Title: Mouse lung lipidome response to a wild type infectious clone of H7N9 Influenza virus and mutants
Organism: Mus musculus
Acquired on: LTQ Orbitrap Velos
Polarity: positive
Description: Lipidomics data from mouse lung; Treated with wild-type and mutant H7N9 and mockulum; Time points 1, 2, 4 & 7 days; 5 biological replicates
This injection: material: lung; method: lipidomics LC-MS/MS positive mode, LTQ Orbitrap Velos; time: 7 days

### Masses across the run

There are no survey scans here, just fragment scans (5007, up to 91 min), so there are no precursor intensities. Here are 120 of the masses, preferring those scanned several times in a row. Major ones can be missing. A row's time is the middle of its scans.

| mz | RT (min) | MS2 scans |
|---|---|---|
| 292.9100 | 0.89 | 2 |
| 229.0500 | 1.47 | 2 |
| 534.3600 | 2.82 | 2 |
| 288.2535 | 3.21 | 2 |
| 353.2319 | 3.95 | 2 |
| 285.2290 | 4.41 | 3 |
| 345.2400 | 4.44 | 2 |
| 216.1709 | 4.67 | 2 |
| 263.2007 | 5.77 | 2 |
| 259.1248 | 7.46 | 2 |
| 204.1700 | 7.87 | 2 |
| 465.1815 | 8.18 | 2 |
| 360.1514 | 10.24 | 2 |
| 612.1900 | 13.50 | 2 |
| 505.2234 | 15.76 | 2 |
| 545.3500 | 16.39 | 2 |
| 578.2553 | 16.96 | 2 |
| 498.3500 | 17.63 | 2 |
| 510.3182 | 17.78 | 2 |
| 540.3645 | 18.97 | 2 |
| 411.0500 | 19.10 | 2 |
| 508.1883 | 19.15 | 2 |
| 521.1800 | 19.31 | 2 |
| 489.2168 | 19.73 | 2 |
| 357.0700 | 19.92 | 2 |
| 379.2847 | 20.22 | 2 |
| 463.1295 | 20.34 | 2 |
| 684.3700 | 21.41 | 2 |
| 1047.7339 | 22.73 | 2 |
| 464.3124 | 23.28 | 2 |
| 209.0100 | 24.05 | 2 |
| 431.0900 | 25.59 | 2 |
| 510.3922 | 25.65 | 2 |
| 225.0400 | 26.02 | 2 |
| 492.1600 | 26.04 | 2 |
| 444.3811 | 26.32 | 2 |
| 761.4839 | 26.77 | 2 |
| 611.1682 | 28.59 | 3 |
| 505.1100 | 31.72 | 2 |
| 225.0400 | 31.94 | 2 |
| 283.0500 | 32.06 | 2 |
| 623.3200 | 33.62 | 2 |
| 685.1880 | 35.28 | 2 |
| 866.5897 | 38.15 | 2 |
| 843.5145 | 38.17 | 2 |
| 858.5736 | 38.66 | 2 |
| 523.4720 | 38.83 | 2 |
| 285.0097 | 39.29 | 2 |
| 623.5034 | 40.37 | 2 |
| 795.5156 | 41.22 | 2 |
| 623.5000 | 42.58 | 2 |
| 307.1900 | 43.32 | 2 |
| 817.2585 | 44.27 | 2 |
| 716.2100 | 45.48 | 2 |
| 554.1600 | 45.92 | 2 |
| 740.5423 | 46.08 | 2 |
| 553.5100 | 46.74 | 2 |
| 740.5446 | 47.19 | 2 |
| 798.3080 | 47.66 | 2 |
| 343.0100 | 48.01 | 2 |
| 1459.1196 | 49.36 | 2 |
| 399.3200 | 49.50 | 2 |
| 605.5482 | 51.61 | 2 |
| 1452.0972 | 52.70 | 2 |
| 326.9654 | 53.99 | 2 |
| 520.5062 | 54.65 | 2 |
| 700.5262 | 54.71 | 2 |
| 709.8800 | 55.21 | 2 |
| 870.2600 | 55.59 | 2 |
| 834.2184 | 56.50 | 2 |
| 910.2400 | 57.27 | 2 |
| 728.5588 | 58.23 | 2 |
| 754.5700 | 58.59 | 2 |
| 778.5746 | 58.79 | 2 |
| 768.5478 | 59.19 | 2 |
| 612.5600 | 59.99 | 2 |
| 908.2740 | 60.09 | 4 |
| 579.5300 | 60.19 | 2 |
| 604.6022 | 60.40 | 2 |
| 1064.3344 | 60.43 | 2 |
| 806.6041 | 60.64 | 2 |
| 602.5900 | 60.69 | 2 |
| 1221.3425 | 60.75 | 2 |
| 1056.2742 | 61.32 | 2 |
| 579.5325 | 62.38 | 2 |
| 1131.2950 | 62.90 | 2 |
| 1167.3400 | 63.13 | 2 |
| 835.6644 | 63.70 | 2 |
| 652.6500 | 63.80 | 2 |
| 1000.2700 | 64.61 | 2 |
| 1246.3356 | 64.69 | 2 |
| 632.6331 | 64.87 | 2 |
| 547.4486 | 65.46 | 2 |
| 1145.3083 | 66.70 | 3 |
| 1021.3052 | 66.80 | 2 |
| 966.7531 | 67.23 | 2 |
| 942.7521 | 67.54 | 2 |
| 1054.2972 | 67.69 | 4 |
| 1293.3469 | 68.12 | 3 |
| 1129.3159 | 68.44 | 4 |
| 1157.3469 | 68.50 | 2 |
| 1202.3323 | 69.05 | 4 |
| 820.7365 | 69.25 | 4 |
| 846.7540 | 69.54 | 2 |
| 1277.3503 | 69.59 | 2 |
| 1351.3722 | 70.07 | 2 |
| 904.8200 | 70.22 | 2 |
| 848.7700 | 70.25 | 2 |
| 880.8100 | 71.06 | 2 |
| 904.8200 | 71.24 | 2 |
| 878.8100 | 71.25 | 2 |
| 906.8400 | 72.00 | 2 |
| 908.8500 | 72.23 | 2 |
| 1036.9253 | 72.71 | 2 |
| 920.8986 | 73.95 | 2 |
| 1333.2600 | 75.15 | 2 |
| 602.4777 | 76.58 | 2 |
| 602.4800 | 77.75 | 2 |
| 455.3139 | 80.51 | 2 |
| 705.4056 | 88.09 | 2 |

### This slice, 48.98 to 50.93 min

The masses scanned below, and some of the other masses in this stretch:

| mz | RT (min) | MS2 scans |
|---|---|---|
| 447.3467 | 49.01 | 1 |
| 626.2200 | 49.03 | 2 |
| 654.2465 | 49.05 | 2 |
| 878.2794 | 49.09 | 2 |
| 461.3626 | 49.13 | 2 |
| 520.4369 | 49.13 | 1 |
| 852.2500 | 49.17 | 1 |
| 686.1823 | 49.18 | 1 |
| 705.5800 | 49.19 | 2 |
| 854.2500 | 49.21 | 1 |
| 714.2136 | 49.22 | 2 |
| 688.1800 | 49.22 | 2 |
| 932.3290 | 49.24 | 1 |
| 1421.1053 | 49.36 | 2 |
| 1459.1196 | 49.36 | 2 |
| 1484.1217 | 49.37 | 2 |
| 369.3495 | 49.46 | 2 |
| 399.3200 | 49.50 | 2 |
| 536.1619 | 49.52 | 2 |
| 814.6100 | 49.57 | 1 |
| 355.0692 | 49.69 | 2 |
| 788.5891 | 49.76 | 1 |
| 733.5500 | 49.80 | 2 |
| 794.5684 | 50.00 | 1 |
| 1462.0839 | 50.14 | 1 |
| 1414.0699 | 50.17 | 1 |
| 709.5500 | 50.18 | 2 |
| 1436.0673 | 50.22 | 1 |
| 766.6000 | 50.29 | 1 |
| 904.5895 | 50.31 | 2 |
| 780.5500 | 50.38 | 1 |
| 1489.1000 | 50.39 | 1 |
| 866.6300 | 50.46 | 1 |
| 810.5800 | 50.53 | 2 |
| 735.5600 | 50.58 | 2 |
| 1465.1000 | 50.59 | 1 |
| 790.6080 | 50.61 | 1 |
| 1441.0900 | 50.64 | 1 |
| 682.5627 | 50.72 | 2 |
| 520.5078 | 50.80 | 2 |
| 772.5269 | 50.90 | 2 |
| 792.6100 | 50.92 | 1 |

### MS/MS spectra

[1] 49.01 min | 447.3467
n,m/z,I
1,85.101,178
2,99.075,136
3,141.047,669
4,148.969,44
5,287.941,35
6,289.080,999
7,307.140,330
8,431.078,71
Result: Best ion formula, uncertain: C28H47O4+. This scan alone may not settle the call. Much of the strong signal is not assigned to this ion.

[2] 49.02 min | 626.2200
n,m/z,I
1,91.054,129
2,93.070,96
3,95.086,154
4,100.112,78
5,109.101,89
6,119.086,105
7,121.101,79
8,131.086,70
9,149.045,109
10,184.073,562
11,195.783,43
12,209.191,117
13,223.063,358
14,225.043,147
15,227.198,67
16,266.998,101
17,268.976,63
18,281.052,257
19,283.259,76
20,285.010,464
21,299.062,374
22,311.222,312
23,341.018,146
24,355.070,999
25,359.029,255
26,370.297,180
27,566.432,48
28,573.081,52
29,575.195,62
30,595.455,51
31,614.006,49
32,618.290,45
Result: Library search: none. Formula: undetermined. Fragments with one fitting formula: 131.086 C10H11+, 121.101 C9H13+, 119.086 C9H11+, 109.101 C8H13+, 100.112 C6H14N+, 95.086 C7H11+, 93.070 C7H9+, 91.054 C7H7+.

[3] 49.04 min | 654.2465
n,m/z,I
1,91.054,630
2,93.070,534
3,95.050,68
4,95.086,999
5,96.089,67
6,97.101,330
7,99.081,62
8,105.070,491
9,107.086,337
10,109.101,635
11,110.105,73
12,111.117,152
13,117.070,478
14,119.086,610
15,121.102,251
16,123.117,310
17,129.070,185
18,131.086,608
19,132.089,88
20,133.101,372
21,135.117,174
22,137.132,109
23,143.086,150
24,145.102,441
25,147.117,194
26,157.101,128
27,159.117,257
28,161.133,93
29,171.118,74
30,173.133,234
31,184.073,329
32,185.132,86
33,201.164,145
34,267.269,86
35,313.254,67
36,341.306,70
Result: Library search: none. Candidate ion formulas, none certain: C23H44NO20+ 0.57; C41H36NO7+ 0.09. Under C23H44NO20+: fragments: 267.269 C18H35O+, 201.164 C15H21+, 185.132 C14H17+, 173.133 C13H17+, 161.133 C12H17+, 159.117 C12H15+, 157.101 C12H13+, 147.117 C11H15+, 145.102 C11H13+, 143.086 C11H11+, 137.132 C10H17+, 135.117 C10H15+, 133.101 C10H13+, 131.086 C10H11+, 129.070 C10H9+, 123.117 C9H15+, 121.102 C9H13+, 119.086 C9H11+, 117.070 C9H9+, 111.117 C8H15+, 109.101 C8H13+, 107.086 C8H11+, 105.070 C8H9+, 99.081 C6H11O+, 97.101 C7H13+, 95.086 C7H11+, 95.050 C6H7O+, 93.070 C7H9+, 91.054 C7H7+.

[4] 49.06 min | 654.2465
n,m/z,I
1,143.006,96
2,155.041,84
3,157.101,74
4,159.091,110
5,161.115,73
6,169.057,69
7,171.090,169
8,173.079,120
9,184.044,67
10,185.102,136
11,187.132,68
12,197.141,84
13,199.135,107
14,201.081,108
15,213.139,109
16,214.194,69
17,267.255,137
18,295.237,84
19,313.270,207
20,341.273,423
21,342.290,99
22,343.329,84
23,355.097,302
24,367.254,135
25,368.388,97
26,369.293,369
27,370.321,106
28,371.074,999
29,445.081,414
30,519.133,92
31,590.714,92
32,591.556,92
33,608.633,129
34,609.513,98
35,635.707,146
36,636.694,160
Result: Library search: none. Formula: undetermined. Fragments with one fitting formula: 159.091 C10H11N2+, 157.101 C12H13+.

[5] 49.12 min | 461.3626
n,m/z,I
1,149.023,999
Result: Best ion formula, uncertain: C29H49O4+. Confidence 0.72. Class: Benzene and substituted derivatives.
Ranked candidates for C29H48O4 [M+H]+:
- 1-O-decyl 2-O-undecyl benzene-1,2-dicarboxylate, CCCCCCCCCCCOC(=O)c1ccccc1C(=O)OCCCCCCCCCC, p=18%
- 1-O-decyl 2-O-(9-methyldecyl) benzene-1,2-dicarboxylate, CCCCCCCCCCOC(=O)c1ccccc1C(=O)OCCCCCCCCC(C)C, p=7%
- 1-O-hexadecyl 2-O-(3-methylbutyl) benzene-1,2-dicarboxylate, CCCCCCCCCCCCCCCCOC(=O)c1ccccc1C(=O)OCCC(C)C, p=4%
- 2-O-(8-methylnonyl) 1-O-undecyl benzene-1,2-dicarboxylate, CCCCCCCCCCCOC(=O)c1ccccc1C(=O)OCCCCCCCC(C)C, p=4%
- 2-O-hexan-3-yl 1-O-pentadecyl benzene-1,2-dicarboxylate, CCCCCCCCCCCCCCCOC(=O)c1ccccc1C(=O)OC(CC)CCC, p=4%
- not listed, p=63%
Peaks:
- m/z 149.023 C8H5O3+

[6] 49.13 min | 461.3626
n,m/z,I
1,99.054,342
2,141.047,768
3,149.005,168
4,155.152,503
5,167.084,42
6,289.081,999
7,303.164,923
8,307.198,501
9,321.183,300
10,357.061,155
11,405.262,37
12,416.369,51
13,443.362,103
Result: Best ion formula, uncertain: C29H49O4+. This scan alone may not settle the call. Much of the strong signal is not assigned to this ion.

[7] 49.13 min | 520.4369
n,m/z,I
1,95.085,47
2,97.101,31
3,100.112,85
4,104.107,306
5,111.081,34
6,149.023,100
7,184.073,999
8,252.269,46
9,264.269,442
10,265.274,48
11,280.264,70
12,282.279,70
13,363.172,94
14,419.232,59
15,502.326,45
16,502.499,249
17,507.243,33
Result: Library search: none. Formula: undetermined. Fragments with one fitting formula: 104.107 C5H14NO+, 100.112 C6H14N+. Often a marker: 104.107 (choline); isomers are possible.

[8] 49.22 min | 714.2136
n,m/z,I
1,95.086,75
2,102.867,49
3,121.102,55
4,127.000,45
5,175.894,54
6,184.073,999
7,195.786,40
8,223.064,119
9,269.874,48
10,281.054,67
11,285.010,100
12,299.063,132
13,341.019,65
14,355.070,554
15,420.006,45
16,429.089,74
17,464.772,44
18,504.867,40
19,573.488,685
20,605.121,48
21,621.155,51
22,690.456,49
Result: Reads as siloxane background ion. This scan alone may not settle the call. Confidence 0.93.

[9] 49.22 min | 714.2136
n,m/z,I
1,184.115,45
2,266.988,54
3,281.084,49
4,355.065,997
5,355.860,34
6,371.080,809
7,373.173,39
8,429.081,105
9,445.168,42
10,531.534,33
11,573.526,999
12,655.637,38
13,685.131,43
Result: Reads as siloxane background ion. This scan alone may not settle the call. Confidence 0.93.

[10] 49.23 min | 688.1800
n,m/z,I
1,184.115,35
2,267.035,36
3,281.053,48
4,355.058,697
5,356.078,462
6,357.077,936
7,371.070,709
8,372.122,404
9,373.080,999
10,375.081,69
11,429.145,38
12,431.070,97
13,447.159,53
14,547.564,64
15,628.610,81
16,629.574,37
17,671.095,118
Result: Reads as siloxane background ion. This scan alone may not settle the call. Confidence 0.93.

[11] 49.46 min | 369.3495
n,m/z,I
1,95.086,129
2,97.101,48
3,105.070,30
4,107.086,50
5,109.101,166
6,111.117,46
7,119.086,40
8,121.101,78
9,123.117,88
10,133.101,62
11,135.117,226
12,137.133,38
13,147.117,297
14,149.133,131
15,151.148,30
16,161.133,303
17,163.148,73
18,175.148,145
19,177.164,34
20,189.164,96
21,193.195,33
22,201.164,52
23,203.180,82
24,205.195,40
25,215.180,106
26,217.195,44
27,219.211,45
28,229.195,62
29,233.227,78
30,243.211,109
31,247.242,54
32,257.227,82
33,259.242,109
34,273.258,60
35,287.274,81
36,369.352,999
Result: The ion is C27H45+. Confidence 1.00. Class: Steroids and steroid derivatives.
Peaks:
- m/z 95.086 C7H11+
- m/z 97.101 C7H13+
- m/z 105.070 C8H9+
- m/z 107.086 C8H11+
- m/z 109.101 C8H13+
- m/z 111.117 C8H15+
- m/z 119.086 C9H11+
- m/z 121.101 C9H13+
- m/z 123.117 C9H15+
- m/z 133.101 C10H13+
- m/z 135.117 C10H15+
- m/z 137.133 C10H17+
- m/z 147.117 C11H15+
- m/z 149.133 C11H17+
- m/z 151.148 C11H19+
- m/z 161.133 C12H17+
- m/z 163.148 C12H19+
- m/z 175.148 C13H19+
- m/z 177.164 C13H21+
- m/z 189.164 C14H21+
- m/z 193.195 C14H25+
- m/z 201.164 C15H21+
- m/z 203.180 C15H23+
- m/z 205.195 C15H25+
- m/z 215.180 C16H23+
- m/z 217.195 C16H25+
- m/z 219.211 C16H27+
- m/z 229.195 C17H25+
- m/z 233.227 C17H29+
- m/z 243.211 C18H27+
- m/z 247.242 C18H31+
- m/z 257.227 C19H29+
- m/z 259.242 C19H31+
- m/z 273.258 C20H33+ (loss of C7H12)
- m/z 287.274 C21H35+ (loss of C6H10)
- m/z 369.352 C27H45+ precursor

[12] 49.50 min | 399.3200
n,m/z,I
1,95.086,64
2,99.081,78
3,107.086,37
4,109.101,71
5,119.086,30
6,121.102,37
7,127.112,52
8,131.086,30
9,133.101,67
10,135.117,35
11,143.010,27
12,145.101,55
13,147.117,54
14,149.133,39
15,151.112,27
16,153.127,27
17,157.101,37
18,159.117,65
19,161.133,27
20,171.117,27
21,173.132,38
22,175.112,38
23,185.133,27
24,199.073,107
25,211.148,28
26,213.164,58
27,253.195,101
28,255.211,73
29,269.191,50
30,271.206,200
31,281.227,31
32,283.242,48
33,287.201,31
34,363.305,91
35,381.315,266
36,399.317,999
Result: Best ion formula, uncertain: C22H43N2O4+. This spectrum alone may not be enough to confirm it. Confidence 0.52.
Peaks:
- m/z 95.086 C7H11+
- m/z 99.081 C6H11O+
- m/z 107.086 C8H11+
- m/z 109.101 C8H13+
- m/z 119.086 C9H11+
- m/z 121.102 C9H13+
- m/z 127.112 C8H15O+
- m/z 131.086 C10H11+
- m/z 133.101 C10H13+
- m/z 135.117 C10H15+
- m/z 145.101 C11H13+
- m/z 147.117 C11H15+
- m/z 149.133 C11H17+
- m/z 151.112 C10H15O+
- m/z 153.127 C10H17O+
- m/z 157.101 C12H13+
- m/z 159.117 C12H15+
- m/z 161.133 C12H17+
- m/z 171.117 C13H15+
- m/z 173.132 C13H17+
- m/z 175.112 C12H15O+
- m/z 185.133 C14H17+
- m/z 211.148 C16H19+
- m/z 213.164 C16H21+
- m/z 253.195 C19H25+
- m/z 255.211 C19H27+
- m/z 271.206 C19H27O+
- m/z 281.227 C21H29+
- m/z 283.242 C21H31+

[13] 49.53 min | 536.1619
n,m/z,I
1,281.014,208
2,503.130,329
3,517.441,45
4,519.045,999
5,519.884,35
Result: Reads as siloxane background ion. This scan alone may not settle the call. Confidence 0.93.

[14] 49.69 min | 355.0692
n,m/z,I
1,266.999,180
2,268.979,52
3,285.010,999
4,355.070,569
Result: Reads as siloxane background ion. Confidence 0.95.

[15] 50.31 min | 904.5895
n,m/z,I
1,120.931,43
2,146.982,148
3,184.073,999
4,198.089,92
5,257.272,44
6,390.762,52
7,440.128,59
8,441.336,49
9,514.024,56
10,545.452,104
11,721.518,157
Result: Best ion formula, uncertain: C47H87NO13P+. Confidence 0.72.
Peaks:
- m/z 184.073 C5H15NO4P+
- m/z 198.089 C6H17NO4P+
- m/z 721.518 C42H74O7P+

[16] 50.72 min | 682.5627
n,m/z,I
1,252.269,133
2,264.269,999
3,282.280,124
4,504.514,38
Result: Ion C40H76NO7+, likely [M+H-H2O]+ of C40H77NO8; structure open. Confidence 0.99. Class: Sphingolipids.
Peaks:
- m/z 252.269 C17H34N+
- m/z 264.269 C18H34N+
- m/z 282.280 C18H36NO+

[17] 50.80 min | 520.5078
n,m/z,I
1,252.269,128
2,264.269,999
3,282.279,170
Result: The ion is C34H66NO2+. Confidence 1.00. Class: Sphingolipids.
Peaks:
- m/z 252.269 C17H34N+
- m/z 264.269 C18H34N+
- m/z 282.279 C18H36NO+

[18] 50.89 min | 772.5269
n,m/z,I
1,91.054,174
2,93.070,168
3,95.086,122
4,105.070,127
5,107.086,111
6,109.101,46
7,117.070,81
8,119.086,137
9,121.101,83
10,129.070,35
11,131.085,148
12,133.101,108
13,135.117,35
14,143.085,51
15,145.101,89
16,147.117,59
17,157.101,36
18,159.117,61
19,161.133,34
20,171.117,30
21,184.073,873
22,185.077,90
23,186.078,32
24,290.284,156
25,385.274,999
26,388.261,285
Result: The ion is C45H75NO7P+. Confidence 0.99. Class: Glycerophospholipids.
Peaks:
- m/z 91.054 C7H7+
- m/z 93.070 C7H9+
- m/z 95.086 C7H11+
- m/z 105.070 C8H9+
- m/z 107.086 C8H11+
- m/z 109.101 C8H13+
- m/z 117.070 C9H9+
- m/z 119.086 C9H11+
- m/z 121.101 C9H13+
- m/z 131.085 C10H11+
- m/z 133.101 C10H13+
- m/z 143.085 C11H11+
- m/z 145.101 C11H13+
- m/z 147.117 C11H15+
- m/z 159.117 C12H15+
- m/z 184.073 C5H15NO4P+
- m/z 290.284 C20H36N+
- m/z 388.261 C20H39NO4P+

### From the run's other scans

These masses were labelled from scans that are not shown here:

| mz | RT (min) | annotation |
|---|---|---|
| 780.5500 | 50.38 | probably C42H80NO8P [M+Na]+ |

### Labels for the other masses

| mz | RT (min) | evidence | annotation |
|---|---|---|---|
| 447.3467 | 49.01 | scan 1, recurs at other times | tentatively C28H47O4+ (the spectrum may be mixed) (perhaps background, or a peak's tail) |
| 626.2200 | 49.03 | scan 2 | unknown |
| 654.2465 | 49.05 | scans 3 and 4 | unknown |
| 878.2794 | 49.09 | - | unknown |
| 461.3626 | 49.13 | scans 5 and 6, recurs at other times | tentatively C29H49O4+ (perhaps background, or a peak's tail) |
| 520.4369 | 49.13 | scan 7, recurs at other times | unknown (perhaps background, or a peak's tail) |
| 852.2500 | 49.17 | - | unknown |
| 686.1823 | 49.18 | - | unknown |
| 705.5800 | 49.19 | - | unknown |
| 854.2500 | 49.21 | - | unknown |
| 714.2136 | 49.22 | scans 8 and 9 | probably a siloxane background ion |
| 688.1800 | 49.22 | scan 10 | probably a siloxane background ion |
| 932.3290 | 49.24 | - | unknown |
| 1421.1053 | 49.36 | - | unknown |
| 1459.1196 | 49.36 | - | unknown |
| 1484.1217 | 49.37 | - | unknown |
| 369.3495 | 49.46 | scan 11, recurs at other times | C27H45+ (perhaps background, or a peak's tail) |
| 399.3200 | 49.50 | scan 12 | tentatively C22H43N2O4+ |
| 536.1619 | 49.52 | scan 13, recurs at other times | probably a siloxane background ion (perhaps background, or a peak's tail) |
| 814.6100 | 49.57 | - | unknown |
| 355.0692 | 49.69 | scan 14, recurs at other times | probably a siloxane background ion (perhaps background, or a peak's tail) |
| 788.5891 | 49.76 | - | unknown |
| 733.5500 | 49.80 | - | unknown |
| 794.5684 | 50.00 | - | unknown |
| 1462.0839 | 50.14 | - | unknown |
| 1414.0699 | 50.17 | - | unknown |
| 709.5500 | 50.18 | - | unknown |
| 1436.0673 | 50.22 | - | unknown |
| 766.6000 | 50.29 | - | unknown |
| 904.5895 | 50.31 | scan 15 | tentatively C47H87NO13P+ |
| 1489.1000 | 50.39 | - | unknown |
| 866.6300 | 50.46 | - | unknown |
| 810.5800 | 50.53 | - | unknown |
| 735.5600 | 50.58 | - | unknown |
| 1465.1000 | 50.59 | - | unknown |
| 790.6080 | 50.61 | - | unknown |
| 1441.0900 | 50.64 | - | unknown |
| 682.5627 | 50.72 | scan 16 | probably C40H77NO8 [M+H-H2O]+ |
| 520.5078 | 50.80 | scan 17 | C34H66NO2+ |
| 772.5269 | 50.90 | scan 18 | C45H75NO7P+ |
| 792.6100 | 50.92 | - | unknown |